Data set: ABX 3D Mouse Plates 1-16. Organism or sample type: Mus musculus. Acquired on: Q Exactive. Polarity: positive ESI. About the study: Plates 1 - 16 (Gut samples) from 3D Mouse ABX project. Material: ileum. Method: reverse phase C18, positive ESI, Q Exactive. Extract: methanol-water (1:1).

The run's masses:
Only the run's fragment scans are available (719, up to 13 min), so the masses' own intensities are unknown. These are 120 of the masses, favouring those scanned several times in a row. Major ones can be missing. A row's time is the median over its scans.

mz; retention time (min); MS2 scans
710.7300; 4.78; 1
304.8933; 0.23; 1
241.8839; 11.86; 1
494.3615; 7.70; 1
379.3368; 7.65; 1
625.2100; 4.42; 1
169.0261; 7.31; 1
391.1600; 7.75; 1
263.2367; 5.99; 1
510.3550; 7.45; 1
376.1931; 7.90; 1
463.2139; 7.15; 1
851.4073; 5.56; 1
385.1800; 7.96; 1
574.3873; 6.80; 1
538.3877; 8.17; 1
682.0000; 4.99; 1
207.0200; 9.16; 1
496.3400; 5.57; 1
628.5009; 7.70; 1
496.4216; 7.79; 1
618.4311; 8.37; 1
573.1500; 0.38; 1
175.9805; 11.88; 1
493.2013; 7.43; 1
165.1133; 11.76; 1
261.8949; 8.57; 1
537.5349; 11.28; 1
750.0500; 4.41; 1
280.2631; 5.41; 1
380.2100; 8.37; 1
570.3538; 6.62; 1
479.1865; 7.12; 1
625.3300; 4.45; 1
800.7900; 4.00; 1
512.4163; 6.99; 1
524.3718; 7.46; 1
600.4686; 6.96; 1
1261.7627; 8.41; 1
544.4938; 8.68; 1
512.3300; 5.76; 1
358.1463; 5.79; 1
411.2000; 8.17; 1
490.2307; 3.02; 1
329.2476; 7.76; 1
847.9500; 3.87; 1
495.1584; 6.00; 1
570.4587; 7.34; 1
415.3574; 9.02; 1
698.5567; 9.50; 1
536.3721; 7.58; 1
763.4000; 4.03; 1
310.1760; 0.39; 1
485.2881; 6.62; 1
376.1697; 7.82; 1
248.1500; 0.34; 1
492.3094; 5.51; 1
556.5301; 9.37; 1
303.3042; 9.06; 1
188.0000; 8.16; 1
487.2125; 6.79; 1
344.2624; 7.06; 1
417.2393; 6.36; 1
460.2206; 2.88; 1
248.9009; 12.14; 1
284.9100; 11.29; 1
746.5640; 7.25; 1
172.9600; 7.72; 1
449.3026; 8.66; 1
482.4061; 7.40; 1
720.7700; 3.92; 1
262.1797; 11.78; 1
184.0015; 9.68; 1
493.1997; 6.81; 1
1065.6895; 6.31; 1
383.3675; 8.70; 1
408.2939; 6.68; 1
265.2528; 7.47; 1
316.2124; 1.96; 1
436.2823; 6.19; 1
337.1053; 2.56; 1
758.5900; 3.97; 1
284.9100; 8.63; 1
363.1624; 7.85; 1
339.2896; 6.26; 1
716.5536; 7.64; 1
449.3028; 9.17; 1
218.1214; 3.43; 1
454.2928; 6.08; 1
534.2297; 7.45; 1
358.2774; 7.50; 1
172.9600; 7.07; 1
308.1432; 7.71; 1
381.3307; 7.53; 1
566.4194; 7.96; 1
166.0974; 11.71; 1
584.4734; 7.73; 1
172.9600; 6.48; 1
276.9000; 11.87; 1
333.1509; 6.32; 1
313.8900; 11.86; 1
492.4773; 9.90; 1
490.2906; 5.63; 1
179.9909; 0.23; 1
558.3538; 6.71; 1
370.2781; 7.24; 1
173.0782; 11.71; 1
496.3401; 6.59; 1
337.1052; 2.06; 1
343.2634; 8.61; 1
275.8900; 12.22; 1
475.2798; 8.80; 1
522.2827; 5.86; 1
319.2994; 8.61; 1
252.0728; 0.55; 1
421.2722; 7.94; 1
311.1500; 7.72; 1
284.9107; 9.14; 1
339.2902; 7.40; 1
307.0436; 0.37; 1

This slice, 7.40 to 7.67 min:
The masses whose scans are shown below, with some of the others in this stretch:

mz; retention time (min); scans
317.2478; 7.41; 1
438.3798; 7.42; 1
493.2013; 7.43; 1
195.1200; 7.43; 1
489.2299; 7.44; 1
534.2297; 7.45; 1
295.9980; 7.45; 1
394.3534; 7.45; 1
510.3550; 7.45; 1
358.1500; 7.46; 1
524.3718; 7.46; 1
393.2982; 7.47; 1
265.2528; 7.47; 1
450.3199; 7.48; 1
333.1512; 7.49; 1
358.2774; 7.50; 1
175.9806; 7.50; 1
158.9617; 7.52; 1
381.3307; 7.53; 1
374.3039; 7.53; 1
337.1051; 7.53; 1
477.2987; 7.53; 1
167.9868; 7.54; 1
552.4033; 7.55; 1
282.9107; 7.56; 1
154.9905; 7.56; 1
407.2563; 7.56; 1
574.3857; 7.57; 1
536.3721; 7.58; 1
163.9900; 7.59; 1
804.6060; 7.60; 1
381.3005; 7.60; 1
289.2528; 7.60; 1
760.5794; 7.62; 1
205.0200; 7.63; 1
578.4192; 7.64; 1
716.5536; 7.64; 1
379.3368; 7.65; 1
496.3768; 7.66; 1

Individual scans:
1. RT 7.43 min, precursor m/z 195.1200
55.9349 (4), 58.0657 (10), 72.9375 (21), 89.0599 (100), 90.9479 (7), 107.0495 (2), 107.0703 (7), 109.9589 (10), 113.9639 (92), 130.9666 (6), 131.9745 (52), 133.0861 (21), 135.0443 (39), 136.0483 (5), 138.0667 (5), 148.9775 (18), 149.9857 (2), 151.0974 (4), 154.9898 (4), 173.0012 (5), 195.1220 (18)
No confident formula. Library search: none.

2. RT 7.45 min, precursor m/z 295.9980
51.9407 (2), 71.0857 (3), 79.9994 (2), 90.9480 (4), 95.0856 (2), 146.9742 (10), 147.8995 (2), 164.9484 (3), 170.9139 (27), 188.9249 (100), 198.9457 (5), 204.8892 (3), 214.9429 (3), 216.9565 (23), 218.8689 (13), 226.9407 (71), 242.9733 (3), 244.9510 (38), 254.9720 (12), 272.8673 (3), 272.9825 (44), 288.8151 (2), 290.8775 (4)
Reads as inorganic or metal-containing ion.

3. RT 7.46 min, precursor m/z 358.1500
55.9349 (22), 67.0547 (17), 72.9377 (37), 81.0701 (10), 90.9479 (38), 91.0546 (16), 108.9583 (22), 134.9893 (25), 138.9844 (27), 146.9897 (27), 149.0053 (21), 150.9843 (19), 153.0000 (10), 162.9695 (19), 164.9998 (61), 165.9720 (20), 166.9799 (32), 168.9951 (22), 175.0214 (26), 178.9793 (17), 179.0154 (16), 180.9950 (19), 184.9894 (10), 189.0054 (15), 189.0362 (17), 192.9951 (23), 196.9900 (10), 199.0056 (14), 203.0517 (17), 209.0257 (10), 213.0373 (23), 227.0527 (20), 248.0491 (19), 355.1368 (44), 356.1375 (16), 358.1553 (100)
Fragments with one fitting formula: 91.0546 C7H7+, 81.0701 C6H9+, 67.0547 C5H7+. No confident formula. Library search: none.

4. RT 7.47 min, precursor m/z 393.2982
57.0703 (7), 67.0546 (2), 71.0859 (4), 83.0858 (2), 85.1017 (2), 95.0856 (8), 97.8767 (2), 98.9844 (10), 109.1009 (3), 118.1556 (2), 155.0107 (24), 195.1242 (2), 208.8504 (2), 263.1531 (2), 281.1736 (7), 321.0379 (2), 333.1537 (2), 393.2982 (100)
Fragments with one fitting formula: 109.1009 C8H13+, 95.0856 C7H11+, 85.1017 C6H13+, 83.0858 C6H11+, 71.0859 C5H11+, 67.0546 C5H7+, 57.0703 C4H9+. Ranked ion formulas (unconfirmed): C22H42NaO4+, score 0.17. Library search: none.

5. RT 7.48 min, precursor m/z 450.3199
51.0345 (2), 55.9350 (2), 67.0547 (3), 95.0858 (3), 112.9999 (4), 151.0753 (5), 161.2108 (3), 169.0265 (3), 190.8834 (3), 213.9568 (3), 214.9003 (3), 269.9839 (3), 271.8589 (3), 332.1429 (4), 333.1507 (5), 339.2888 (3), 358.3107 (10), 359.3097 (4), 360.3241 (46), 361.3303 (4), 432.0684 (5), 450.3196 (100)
Ion formula probably C24H45NNaO5+. A better scan would help confirm this.
Peak assignments: m/z 450.3196 C24H45NNaO5+ (precursor); m/z 360.3241 C22H43NNaO+; m/z 358.3107 C24H40NO+; m/z 151.0753 C9H11O2+; m/z 95.0858 C7H11+; m/z 67.0547 C5H7+

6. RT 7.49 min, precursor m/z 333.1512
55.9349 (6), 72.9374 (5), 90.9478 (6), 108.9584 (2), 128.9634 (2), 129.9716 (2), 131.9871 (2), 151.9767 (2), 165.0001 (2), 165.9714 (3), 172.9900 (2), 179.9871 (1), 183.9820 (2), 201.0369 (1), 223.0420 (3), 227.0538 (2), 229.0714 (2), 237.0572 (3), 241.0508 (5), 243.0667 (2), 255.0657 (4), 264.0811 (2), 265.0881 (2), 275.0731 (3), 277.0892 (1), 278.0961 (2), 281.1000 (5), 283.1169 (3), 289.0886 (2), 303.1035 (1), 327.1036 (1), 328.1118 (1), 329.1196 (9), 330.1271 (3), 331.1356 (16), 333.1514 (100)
Probably not a sample metabolite as such: iron adduct ion, FeC16H27N3O+.

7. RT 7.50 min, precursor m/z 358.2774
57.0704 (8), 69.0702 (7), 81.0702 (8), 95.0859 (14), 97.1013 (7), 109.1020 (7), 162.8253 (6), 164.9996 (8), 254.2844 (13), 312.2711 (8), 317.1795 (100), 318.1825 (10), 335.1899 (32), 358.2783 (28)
Fragments with one fitting formula: 109.1020 C8H13+, 97.1013 C7H13+, 95.0859 C7H11+, 81.0702 C6H9+, 69.0702 C5H9+, 57.0704 C4H9+. No confident formula. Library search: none.

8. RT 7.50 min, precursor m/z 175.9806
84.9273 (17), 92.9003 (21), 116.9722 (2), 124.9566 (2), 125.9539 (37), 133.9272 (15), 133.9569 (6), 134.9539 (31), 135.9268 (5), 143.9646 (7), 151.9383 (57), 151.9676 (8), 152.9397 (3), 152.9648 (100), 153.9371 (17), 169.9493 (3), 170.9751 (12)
Reads as inorganic or metal-containing ion.

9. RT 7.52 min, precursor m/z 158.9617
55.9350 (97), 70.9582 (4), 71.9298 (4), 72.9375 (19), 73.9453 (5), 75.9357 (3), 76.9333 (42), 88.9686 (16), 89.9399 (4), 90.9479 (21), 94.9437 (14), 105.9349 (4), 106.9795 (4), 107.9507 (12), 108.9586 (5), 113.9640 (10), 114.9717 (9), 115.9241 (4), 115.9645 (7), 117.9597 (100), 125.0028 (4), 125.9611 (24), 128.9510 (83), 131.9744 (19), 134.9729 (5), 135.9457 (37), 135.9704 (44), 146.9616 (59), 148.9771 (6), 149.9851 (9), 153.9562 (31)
Reads as salt cluster ion.

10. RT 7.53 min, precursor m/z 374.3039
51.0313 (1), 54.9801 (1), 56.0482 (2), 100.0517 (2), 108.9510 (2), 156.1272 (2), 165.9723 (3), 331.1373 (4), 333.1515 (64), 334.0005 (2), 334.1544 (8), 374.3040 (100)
Composition C22H41NNaO2+; not identified further. Another ion of the same compound would help confirm this.

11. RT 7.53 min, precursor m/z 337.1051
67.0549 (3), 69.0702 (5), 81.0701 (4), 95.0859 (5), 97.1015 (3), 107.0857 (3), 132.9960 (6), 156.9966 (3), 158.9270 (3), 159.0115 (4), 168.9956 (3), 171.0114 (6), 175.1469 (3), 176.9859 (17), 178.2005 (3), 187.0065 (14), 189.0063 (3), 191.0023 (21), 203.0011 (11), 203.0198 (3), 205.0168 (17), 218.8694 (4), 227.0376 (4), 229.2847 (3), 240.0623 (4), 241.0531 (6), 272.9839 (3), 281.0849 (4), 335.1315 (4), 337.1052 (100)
Ion formula probably C18H18NaO5+. A better scan would help confirm this.

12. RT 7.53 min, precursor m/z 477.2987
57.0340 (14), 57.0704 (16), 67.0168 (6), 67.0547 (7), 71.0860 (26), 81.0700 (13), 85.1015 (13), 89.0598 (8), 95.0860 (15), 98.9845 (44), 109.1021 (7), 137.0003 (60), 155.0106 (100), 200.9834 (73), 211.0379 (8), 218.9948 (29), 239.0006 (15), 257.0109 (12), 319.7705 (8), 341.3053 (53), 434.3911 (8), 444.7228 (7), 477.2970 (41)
Fragments with one fitting formula: 109.1021 C8H13+, 95.0860 C7H11+, 89.0598 C4H9O2+, 85.1015 C6H13+, 81.0700 C6H9+, 71.0860 C5H11+, 67.0547 C5H7+, 57.0704 C4H9+, 57.0340 C3H5O+. No confident formula. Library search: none.

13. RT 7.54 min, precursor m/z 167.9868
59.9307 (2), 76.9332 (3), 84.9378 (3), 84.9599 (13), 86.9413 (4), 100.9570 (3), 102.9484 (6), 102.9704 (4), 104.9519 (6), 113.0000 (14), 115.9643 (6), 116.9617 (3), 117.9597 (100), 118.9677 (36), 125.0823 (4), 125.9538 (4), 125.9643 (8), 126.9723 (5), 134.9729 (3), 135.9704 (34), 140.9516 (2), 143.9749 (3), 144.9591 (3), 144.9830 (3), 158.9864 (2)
Reads as inorganic or metal-containing ion.

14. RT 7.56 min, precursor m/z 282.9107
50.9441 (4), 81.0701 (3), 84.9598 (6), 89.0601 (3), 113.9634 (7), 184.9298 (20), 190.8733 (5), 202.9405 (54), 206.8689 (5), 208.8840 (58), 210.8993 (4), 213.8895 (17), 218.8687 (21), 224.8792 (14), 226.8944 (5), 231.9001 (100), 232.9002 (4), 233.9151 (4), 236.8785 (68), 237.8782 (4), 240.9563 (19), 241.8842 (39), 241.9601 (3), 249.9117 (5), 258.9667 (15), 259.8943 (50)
Reads as inorganic or metal-containing ion.

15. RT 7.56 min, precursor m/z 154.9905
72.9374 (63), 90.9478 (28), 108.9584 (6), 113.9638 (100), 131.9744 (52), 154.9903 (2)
Reads as inorganic or metal-containing ion.

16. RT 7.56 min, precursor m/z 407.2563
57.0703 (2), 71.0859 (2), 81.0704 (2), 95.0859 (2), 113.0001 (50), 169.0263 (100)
Likely formula C20H39O6P ([M+H]+, ion C20H40O6P+). Likely class: Glycerophospholipids.
Structure candidates, most likely first: CCCCCCCCCCCCCCCC(=O)OCC1COP(=O)(OC)O1 as [M+H]+ (in silico), p=0.16; CCCCCCCCCCCCCCCC(=O)OCC(O)COP(=O)(O)OC as [M+H-H2O]+, p=0.09; not listed, p=0.75
Peak assignments: m/z 169.0263 C4H10O5P+; m/z 113.0001 CH6O4P+

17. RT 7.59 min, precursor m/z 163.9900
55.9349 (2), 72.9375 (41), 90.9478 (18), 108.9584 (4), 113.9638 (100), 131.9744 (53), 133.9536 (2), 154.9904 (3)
Reads as inorganic or metal-containing ion.

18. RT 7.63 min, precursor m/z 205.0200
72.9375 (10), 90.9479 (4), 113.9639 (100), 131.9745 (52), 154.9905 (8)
Reads as inorganic or metal-containing ion.

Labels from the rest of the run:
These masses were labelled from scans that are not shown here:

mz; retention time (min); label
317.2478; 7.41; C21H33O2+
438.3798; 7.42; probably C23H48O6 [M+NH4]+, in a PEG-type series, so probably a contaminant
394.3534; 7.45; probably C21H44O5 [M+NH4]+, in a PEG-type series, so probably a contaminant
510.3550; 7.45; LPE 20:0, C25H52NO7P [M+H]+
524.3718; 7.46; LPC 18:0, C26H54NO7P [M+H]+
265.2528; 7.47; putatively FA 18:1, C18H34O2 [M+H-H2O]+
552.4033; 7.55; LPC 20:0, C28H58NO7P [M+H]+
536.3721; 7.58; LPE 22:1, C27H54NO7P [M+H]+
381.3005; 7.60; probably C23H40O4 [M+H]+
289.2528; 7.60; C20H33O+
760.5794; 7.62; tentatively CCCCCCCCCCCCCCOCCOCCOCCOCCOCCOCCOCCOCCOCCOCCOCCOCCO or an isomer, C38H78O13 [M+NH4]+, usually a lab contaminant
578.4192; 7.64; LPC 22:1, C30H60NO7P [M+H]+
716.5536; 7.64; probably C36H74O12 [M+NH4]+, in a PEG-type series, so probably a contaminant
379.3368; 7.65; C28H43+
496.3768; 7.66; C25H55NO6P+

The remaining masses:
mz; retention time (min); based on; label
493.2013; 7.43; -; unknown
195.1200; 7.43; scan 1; unknown
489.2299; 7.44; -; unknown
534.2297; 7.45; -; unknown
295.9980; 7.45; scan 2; probably an inorganic or metal-containing ion
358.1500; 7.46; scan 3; unknown
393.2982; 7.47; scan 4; unknown
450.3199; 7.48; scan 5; tentatively C24H45NNaO5+
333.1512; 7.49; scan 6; probably an iron adduct ion
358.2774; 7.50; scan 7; unknown
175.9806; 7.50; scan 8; probably an inorganic or metal-containing ion
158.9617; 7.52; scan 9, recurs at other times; probably a salt cluster ion (perhaps background, or a peak's tail)
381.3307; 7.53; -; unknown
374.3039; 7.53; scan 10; probably C22H41NNaO2+
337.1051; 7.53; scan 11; tentatively C18H18NaO5+
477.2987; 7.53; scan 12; unknown
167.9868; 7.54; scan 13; probably an inorganic or metal-containing ion
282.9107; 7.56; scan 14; probably an inorganic or metal-containing ion
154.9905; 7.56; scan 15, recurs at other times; probably an inorganic or metal-containing ion (perhaps background, or a peak's tail)
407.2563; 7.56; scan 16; probably C20H39O6P [M+H]+
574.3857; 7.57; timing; probably [M+Na]+ of the molecule that gives 552.4033 (LPC 20:0)
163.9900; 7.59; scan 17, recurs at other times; probably an inorganic or metal-containing ion (perhaps background, or a peak's tail)
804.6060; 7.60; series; probably a PEG-type polymer or detergent, one of a series 44.026 Da apart in neutral mass
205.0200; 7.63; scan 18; probably an inorganic or metal-containing ion

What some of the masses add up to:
- At 7.55 min, 2 masses probably come from one molecule, LPC 20:0 (C28H58NO7P): 552.4033 [M+H]+ and 574.3857 [M+Na]+.